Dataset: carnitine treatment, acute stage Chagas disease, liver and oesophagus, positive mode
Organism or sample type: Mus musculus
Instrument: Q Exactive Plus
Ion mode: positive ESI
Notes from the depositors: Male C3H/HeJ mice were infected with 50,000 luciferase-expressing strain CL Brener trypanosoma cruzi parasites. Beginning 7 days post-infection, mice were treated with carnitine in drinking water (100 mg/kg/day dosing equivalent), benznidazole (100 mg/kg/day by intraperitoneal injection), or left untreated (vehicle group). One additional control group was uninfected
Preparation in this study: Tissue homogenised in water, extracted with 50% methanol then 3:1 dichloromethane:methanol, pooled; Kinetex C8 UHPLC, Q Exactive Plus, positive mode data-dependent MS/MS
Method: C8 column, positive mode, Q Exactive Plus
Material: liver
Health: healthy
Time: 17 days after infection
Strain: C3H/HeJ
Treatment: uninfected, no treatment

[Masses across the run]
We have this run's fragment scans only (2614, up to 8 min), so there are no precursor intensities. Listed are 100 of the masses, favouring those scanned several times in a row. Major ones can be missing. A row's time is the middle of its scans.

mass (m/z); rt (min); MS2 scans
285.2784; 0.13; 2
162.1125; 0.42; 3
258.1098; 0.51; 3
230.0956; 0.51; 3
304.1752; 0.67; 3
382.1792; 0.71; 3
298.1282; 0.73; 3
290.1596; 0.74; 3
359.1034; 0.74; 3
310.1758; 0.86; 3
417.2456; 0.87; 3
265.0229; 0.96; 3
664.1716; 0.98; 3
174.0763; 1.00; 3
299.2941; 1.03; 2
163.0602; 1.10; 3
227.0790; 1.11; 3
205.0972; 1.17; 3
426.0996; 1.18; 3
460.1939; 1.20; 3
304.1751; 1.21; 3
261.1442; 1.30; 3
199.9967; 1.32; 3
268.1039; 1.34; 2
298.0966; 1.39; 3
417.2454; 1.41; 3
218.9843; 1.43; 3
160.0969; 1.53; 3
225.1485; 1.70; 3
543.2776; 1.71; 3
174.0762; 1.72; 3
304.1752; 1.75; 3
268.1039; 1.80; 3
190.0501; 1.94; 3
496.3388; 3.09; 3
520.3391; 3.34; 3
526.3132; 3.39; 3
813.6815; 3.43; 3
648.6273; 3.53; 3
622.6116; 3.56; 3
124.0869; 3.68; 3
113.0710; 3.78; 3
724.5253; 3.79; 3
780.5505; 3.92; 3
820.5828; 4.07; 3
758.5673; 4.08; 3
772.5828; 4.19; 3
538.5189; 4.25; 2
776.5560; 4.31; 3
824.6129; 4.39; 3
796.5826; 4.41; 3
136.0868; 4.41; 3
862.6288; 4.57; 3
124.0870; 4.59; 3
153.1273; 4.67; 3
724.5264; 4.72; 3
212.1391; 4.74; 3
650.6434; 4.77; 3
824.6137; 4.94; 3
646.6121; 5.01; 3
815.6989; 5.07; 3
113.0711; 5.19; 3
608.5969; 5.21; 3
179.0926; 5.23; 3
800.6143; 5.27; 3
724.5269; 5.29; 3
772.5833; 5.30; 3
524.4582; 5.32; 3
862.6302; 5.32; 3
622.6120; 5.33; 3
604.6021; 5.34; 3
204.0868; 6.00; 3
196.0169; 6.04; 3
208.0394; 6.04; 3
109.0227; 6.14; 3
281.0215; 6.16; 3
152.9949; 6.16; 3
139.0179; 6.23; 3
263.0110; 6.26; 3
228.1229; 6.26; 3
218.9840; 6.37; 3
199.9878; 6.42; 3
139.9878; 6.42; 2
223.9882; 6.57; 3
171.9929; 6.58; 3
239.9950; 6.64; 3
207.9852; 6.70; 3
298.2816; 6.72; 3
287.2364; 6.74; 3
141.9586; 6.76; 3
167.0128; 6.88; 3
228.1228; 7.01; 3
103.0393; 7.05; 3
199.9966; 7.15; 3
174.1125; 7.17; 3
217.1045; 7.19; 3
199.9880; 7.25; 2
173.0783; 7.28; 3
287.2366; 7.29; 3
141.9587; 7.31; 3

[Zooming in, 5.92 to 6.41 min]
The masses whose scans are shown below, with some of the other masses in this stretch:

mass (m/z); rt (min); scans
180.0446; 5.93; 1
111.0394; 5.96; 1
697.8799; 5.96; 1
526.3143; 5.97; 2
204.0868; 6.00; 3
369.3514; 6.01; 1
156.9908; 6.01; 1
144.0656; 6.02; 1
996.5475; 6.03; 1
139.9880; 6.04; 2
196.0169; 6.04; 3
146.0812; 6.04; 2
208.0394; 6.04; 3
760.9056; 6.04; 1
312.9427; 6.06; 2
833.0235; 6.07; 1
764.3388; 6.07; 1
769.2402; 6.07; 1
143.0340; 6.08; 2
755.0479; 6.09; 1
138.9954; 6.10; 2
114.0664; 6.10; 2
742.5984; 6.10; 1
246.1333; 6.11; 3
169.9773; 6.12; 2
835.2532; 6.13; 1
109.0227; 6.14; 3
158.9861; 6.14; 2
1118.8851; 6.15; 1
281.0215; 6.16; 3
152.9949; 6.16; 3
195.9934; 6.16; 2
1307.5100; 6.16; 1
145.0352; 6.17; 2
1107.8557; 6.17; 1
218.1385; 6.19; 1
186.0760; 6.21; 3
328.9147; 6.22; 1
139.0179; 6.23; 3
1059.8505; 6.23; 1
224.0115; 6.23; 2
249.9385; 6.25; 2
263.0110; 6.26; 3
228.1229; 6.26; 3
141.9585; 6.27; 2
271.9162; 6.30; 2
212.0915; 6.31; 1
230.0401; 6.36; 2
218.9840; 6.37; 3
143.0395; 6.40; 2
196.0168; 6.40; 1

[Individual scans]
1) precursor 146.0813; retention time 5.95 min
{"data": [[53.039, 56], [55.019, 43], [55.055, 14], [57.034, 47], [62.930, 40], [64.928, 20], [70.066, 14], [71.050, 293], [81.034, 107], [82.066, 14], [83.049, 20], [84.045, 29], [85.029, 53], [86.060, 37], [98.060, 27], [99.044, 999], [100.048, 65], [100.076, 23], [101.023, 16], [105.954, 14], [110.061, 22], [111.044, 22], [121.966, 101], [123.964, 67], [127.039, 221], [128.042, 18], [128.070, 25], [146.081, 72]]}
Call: Best ion formula, uncertain: C6H12NO3+. (p = 0.76).
Annotated peaks: 53.039 C4H5+ (C2H7NO3 lost) | 55.019 C3H3O+ (C3H9NO2 lost) | 57.034 C3H5O+ (C3H7NO2 lost) | 71.050 C4H7O+ (C2H5NO2 lost) | 81.034 C5H5O+ | 85.029 C4H5O2+ (C2H7NO lost) | 99.044 C5H7O2+ (CH5NO lost) | 146.081 precursor

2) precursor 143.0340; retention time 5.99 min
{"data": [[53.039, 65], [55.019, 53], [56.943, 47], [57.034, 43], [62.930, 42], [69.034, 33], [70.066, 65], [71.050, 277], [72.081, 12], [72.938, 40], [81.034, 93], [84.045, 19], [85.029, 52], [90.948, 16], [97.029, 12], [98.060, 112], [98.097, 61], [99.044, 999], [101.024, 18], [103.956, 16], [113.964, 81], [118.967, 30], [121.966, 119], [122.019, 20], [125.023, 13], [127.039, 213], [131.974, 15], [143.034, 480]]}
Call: Composition C6H7O4+; not identified further. (p = 0.98).
Annotated peaks: 53.039 C4H5+ (C2H2O4 lost) | 55.019 C3H3O+ (C3H4O3 lost) | 57.034 C3H5O+ (C3H2O3 lost) | 71.050 C4H7O+ (C2O3 lost) | 81.034 C5H5O+ (CH2O3 lost) | 85.029 C4H5O2+ (C2H2O2 lost) | 99.044 C5H7O2+ (CO2 lost) | 143.034 precursor

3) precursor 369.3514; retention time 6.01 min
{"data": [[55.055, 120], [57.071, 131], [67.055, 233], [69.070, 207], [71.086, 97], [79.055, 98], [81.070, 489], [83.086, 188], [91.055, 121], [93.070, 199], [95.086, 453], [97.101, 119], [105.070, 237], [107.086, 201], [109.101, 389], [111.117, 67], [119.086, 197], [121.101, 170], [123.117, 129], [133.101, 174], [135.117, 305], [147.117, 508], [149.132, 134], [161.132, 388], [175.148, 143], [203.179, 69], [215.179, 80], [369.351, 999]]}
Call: Composition C27H45+; not identified further. (p = 1.00).
Annotated peaks: 55.055 C4H7+ | 57.071 C4H9+ | 67.055 C5H7+ | 69.070 C5H9+ | 71.086 C5H11+ | 79.055 C6H7+ | 81.070 C6H9+ | 83.086 C6H11+ | 91.055 C7H7+ | 93.070 C7H9+ | 95.086 C7H11+ | 97.101 C7H13+ | 105.070 C8H9+ | 107.086 C8H11+ | 109.101 C8H13+ | 111.117 C8H15+ | 119.086 C9H11+ | 121.101 C9H13+ | 123.117 C9H15+ | 133.101 C10H13+ | 135.117 C10H15+ | 147.117 C11H15+ | 149.132 C11H17+ | 161.132 C12H17+ | 175.148 C13H19+ | 203.179 C15H23+ | 215.179 C16H23+ | 369.351 precursor

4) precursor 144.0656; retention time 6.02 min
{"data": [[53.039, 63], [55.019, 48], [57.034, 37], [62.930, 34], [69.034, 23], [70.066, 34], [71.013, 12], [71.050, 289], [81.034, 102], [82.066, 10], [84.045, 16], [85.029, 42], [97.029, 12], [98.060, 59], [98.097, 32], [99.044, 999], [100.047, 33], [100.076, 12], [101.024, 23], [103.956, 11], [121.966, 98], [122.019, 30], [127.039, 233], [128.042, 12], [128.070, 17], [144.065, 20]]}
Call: Composition C6H10NO3+; not identified further. (p = 1.00).
Possible structures for C6H6O3 [M+NH4]+ (probability): 3-hydroxy-5-methylfuran-2-carbaldehyde, Cc1cc(O)c(C=O)o1, p=0.08 | 2-methyl-5-methylenefuran-3,4-dione, C=C1OC(C)C(=O)C1=O, p=0.07 | none of these, p=0.85
Annotated peaks: 53.039 C4H5+ (C2H5NO3 lost) | 55.019 C3H3O+ (C3H7NO2 lost) | 71.050 C4H7O+ (C2H3NO2 lost) | 81.034 C5H5O+ (CH5NO2 lost) | 85.029 C4H5O2+ (C2H5NO lost) | 99.044 C5H7O2+ (CH3NO lost) | 127.039 C6H7O3+ (NH3 lost) | 144.065 precursor

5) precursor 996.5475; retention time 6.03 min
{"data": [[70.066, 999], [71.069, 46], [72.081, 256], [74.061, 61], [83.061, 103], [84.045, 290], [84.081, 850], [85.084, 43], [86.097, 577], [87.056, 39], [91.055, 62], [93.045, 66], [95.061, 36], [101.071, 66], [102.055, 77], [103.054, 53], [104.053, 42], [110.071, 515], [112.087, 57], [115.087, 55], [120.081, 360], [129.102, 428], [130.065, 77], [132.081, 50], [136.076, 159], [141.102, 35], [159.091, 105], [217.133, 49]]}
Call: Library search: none. Formula: undetermined. By mass alone: 159.091 C10H11N2+, 130.065 C9H8N+, 120.081 C8H10N+, 115.087 C5H11N2O+, 103.054 C8H7+, 102.055 C4H8NO2+, 101.071 C4H9N2O+, 93.045 C5H5N2+, 91.055 C7H7+, 86.097 C5H12N+, 84.081 C5H10N+, 84.045 C4H6NO+, 83.061 C4H7N2+, 74.061 C3H8NO+, 72.081 C4H10N+, 70.066 C4H8N+. Possible markers: 120.081 (phenylalanine immonium), 86.097 (leucine or isoleucine immonium), 84.081 (lysine or pipecolate immonium).

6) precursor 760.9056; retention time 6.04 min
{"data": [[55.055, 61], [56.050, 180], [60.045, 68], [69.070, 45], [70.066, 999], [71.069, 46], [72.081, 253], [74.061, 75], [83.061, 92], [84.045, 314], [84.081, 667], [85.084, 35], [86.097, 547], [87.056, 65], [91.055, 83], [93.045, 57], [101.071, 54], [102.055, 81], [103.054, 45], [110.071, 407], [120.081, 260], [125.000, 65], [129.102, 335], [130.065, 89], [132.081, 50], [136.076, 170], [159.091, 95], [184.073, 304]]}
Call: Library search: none. Formula: undetermined. By mass alone: 159.091 C10H11N2+, 130.065 C9H8N+, 120.081 C8H10N+, 102.055 C4H8NO2+, 101.071 C4H9N2O+, 93.045 C5H5N2+, 91.055 C7H7+, 87.056 C3H7N2O+, 86.097 C5H12N+, 84.081 C5H10N+, 84.045 C4H6NO+, 83.061 C4H7N2+, 74.061 C3H8NO+, 72.081 C4H10N+, 70.066 C4H8N+, 60.045 C2H6NO+, 56.050 C3H6N+, 55.055 C4H7+. Possible markers: 120.081 (phenylalanine immonium), 84.081 (lysine or pipecolate immonium), 84.045 (glutamate or glutamine fragment).

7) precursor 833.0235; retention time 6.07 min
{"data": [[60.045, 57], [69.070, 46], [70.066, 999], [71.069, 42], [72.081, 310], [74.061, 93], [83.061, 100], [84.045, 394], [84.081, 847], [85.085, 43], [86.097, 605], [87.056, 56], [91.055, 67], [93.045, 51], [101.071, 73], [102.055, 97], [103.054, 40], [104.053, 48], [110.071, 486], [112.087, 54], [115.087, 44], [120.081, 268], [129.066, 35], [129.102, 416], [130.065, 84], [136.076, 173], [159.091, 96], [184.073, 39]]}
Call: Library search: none. Formula: undetermined. By mass alone: 159.091 C10H11N2+, 130.065 C9H8N+, 120.081 C8H10N+, 102.055 C4H8NO2+, 101.071 C4H9N2O+, 93.045 C5H5N2+, 91.055 C7H7+, 87.056 C3H7N2O+, 86.097 C5H12N+, 84.081 C5H10N+, 84.045 C4H6NO+, 83.061 C4H7N2+, 74.061 C3H8NO+, 72.081 C4H10N+, 70.066 C4H8N+, 60.045 C2H6NO+. Possible markers: 120.081 (phenylalanine immonium), 84.081 (lysine or pipecolate immonium), 84.045 (glutamate or glutamine fragment).

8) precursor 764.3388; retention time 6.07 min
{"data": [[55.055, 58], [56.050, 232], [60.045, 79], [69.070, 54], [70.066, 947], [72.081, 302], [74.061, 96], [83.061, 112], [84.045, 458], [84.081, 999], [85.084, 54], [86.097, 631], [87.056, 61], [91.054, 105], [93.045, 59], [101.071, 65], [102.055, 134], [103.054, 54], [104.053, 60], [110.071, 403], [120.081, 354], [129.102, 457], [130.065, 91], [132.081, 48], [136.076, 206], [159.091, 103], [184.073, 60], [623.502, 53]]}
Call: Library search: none. Formula: undetermined. By mass alone: 159.091 C10H11N2+, 130.065 C9H8N+, 120.081 C8H10N+, 103.054 C8H7+, 102.055 C4H8NO2+, 101.071 C4H9N2O+, 93.045 C5H5N2+, 91.054 C7H7+, 87.056 C3H7N2O+, 86.097 C5H12N+, 84.081 C5H10N+, 84.045 C4H6NO+, 83.061 C4H7N2+, 74.061 C3H8NO+, 72.081 C4H10N+, 70.066 C4H8N+, 69.070 C5H9+, 60.045 C2H6NO+, 56.050 C3H6N+, 55.055 C4H7+. Possible markers: 120.081 (phenylalanine immonium), 84.081 (lysine or pipecolate immonium), 84.045 (glutamate or glutamine fragment).

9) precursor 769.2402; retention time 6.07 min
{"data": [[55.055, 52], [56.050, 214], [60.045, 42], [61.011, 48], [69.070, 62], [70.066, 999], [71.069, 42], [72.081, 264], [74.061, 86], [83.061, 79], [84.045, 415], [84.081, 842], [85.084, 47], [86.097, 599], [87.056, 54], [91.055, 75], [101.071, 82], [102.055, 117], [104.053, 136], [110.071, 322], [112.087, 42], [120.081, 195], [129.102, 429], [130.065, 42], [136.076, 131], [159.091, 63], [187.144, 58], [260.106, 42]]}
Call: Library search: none. Formula: undetermined. By mass alone: 159.091 C10H11N2+, 120.081 C8H10N+, 102.055 C4H8NO2+, 101.071 C4H9N2O+, 91.055 C7H7+, 87.056 C3H7N2O+, 86.097 C5H12N+, 84.081 C5H10N+, 84.045 C4H6NO+, 83.061 C4H7N2+, 74.061 C3H8NO+, 72.081 C4H10N+, 70.066 C4H8N+, 69.070 C5H9+, 56.050 C3H6N+, 55.055 C4H7+. Possible markers: 120.081 (phenylalanine immonium), 86.097 (leucine or isoleucine immonium), 84.081 (lysine or pipecolate immonium).

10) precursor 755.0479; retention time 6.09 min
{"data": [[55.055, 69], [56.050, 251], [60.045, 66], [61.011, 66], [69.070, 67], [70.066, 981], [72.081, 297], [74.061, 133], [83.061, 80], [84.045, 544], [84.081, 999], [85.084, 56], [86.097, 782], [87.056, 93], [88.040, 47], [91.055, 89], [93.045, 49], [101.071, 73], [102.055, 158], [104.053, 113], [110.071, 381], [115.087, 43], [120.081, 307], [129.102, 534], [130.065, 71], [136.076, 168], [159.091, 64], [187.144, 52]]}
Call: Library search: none. Formula: undetermined. By mass alone: 159.091 C10H11N2+, 130.065 C9H8N+, 120.081 C8H10N+, 102.055 C4H8NO2+, 101.071 C4H9N2O+, 91.055 C7H7+, 87.056 C3H7N2O+, 86.097 C5H12N+, 84.081 C5H10N+, 84.045 C4H6NO+, 83.061 C4H7N2+, 74.061 C3H8NO+, 72.081 C4H10N+, 70.066 C4H8N+, 69.070 C5H9+, 60.045 C2H6NO+, 56.050 C3H6N+, 55.055 C4H7+. Possible markers: 120.081 (phenylalanine immonium), 86.097 (leucine or isoleucine immonium), 84.081 (lysine or pipecolate immonium).

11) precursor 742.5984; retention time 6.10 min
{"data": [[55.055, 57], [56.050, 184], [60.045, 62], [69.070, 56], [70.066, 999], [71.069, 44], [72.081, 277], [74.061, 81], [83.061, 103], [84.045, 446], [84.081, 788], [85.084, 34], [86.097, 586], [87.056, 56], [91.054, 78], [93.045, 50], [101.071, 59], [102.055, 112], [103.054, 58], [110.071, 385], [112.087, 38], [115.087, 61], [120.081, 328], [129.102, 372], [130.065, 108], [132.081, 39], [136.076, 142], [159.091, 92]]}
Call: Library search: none. Formula: undetermined. By mass alone: 159.091 C10H11N2+, 130.065 C9H8N+, 120.081 C8H10N+, 115.087 C5H11N2O+, 103.054 C8H7+, 102.055 C4H8NO2+, 101.071 C4H9N2O+, 93.045 C5H5N2+, 91.054 C7H7+, 87.056 C3H7N2O+, 86.097 C5H12N+, 84.081 C5H10N+, 84.045 C4H6NO+, 83.061 C4H7N2+, 74.061 C3H8NO+, 72.081 C4H10N+, 70.066 C4H8N+, 69.070 C5H9+, 60.045 C2H6NO+, 56.050 C3H6N+, 55.055 C4H7+. Possible markers: 120.081 (phenylalanine immonium), 86.097 (leucine or isoleucine immonium), 84.081 (lysine or pipecolate immonium).

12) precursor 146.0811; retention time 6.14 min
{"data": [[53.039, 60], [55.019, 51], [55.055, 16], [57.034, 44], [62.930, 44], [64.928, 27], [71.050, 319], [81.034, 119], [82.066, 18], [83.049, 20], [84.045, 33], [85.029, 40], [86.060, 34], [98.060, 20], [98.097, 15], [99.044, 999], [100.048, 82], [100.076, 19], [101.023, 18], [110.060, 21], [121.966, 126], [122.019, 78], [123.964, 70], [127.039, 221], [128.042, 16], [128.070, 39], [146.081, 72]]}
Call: Best ion formula, uncertain: C6H12NO3+. (p = 0.76).
Annotated peaks: 53.039 C4H5+ (C2H7NO3 lost) | 55.019 C3H3O+ (C3H9NO2 lost) | 57.034 C3H5O+ (C3H7NO2 lost) | 71.050 C4H7O+ (C2H5NO2 lost) | 81.034 C5H5O+ | 99.044 C5H7O2+ (CH5NO lost) | 146.081 precursor

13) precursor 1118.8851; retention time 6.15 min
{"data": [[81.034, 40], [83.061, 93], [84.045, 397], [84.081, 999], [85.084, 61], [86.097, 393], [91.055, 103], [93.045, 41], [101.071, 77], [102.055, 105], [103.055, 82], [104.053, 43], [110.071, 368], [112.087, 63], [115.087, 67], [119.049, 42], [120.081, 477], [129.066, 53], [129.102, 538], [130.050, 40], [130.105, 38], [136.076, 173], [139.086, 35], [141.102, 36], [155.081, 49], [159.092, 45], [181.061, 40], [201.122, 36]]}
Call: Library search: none. Formula: undetermined. By mass alone: 129.066 C5H9N2O2+, 120.081 C8H10N+, 115.087 C5H11N2O+, 112.087 C5H10N3+, 103.055 C8H7+, 102.055 C4H8NO2+, 101.071 C4H9N2O+, 91.055 C7H7+, 86.097 C5H12N+, 84.081 C5H10N+, 84.045 C4H6NO+, 83.061 C4H7N2+. Possible markers: 120.081 (phenylalanine immonium), 86.097 (leucine or isoleucine immonium), 84.081 (lysine or pipecolate immonium).

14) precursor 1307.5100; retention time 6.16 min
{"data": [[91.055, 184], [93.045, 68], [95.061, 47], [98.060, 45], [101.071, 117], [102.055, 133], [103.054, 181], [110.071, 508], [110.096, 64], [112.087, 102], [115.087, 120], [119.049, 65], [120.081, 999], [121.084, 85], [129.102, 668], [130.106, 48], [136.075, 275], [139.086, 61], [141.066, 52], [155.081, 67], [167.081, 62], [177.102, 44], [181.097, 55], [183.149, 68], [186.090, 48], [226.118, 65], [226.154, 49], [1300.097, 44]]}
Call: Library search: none. Formula: undetermined. By mass alone: 141.066 C6H9N2O2+, 120.081 C8H10N+, 115.087 C5H11N2O+, 110.096 C7H12N+, 103.054 C8H7+, 102.055 C4H8NO2+, 101.071 C4H9N2O+, 93.045 C5H5N2+, 91.055 C7H7+. Possible markers: 120.081 (phenylalanine immonium), 91.055 (benzyl or tropylium).

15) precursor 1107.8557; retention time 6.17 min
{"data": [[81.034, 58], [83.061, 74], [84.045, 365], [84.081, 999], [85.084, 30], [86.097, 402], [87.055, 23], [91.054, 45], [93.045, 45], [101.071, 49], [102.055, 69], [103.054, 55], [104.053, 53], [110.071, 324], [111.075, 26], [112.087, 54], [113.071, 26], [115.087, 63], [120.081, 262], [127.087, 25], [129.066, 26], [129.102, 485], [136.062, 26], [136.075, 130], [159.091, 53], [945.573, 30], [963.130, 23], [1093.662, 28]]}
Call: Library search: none. Formula: undetermined. By mass alone: 159.091 C10H11N2+, 120.081 C8H10N+, 115.087 C5H11N2O+, 103.054 C8H7+, 102.055 C4H8NO2+, 86.097 C5H12N+, 84.081 C5H10N+, 84.045 C4H6NO+, 83.061 C4H7N2+, 81.034 C5H5O+. Possible markers: 120.081 (phenylalanine immonium), 86.097 (leucine or isoleucine immonium), 84.081 (lysine or pipecolate immonium).

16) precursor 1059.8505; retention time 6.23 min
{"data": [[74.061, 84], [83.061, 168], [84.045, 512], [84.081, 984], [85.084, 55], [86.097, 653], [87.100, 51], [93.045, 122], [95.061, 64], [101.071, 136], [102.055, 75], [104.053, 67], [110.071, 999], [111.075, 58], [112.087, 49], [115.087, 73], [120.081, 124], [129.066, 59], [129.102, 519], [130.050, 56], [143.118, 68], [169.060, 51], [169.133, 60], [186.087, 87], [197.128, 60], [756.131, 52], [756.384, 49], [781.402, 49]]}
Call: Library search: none. Formula: undetermined. By mass alone: 169.060 C7H9N2O3+, 130.050 C5H8NO3+, 129.066 C5H9N2O2+, 120.081 C8H10N+, 115.087 C5H11N2O+, 102.055 C4H8NO2+, 101.071 C4H9N2O+, 95.061 C5H7N2+, 93.045 C5H5N2+, 86.097 C5H12N+, 84.081 C5H10N+, 84.045 C4H6NO+, 83.061 C4H7N2+, 74.061 C3H8NO+. Possible markers: 86.097 (leucine or isoleucine immonium), 84.081 (lysine or pipecolate immonium), 84.045 (glutamate or glutamine fragment).

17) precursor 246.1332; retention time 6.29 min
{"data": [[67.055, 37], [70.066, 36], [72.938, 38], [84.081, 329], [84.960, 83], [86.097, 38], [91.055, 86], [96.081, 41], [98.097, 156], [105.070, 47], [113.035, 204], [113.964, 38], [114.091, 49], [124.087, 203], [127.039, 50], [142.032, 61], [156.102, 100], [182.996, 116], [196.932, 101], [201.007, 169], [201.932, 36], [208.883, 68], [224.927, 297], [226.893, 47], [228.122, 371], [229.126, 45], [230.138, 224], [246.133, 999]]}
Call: Best ion formula, uncertain: C11H20NO5+. The call may need more than this one scan.

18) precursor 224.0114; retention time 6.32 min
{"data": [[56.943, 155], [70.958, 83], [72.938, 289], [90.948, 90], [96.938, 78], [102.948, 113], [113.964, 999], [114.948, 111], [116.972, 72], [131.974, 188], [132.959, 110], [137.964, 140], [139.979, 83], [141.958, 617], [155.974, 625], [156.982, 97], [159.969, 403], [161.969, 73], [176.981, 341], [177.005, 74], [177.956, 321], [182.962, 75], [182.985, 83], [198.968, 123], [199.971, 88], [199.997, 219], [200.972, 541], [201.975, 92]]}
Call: Reads as inorganic or metal-containing ion. (p = 0.80)

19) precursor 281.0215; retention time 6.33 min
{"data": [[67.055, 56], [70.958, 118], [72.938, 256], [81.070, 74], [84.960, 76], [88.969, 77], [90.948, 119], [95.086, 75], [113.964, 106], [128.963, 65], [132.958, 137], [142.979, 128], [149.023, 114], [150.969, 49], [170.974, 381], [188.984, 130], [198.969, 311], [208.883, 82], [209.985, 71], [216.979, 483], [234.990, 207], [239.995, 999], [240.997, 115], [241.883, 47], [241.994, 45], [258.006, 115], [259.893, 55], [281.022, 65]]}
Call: Reads as inorganic or metal-containing ion. (p = 0.80)

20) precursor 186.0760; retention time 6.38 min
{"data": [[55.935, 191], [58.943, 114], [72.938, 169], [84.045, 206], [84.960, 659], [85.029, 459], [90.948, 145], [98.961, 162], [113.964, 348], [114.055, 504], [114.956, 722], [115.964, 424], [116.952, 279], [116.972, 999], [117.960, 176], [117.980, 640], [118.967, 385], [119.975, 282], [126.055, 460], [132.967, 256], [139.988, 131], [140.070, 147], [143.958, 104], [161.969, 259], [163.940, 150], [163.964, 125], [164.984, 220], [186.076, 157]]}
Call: Best ion formula, uncertain: C8H12NO4+. This ion alone may not settle the call. Some main peaks are unassigned, so the spectrum may be mixed.

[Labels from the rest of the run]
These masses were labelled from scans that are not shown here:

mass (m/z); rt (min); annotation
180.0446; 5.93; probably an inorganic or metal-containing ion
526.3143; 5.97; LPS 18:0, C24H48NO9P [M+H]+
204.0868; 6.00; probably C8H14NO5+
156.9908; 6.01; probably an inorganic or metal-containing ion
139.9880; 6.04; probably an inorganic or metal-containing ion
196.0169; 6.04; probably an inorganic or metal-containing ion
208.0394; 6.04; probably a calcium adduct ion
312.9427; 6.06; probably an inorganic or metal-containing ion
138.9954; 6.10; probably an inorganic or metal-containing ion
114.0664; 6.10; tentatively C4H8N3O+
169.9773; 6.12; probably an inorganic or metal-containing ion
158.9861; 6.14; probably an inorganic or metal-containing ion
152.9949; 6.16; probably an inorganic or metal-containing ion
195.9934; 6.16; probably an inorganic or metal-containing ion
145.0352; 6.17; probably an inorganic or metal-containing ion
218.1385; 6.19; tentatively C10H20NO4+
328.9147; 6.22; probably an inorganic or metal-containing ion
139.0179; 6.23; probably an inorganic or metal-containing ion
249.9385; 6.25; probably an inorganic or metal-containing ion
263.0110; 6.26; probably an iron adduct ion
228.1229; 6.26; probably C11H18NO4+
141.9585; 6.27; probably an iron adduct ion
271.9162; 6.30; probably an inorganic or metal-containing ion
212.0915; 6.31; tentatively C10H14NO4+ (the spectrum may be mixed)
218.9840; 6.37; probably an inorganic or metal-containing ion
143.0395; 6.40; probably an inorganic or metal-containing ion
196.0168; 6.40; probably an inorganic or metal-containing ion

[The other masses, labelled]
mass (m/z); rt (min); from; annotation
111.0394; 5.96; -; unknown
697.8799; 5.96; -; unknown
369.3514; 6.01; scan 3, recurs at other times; C27H45+ (perhaps background, or a peak's tail)
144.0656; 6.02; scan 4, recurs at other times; C6H10NO3+ (perhaps background, or a peak's tail)
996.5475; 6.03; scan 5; unknown
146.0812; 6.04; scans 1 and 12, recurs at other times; tentatively C6H12NO3+ (perhaps background, or a peak's tail)
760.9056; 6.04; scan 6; unknown
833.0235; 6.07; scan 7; unknown
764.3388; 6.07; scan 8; unknown
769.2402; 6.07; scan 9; unknown
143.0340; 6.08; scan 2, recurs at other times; C6H7O4+ (perhaps background, or a peak's tail)
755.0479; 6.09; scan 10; unknown
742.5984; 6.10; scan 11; unknown
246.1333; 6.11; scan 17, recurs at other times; tentatively C11H20NO5+ (perhaps background, or a peak's tail)
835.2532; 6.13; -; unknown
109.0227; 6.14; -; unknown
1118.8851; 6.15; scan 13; unknown
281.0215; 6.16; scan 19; probably an inorganic or metal-containing ion
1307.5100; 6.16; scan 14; unknown
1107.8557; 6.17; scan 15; unknown
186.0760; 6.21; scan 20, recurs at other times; tentatively C8H12NO4+ (the spectrum may be mixed) (perhaps background, or a peak's tail)
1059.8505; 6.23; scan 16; unknown
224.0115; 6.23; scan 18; probably an inorganic or metal-containing ion
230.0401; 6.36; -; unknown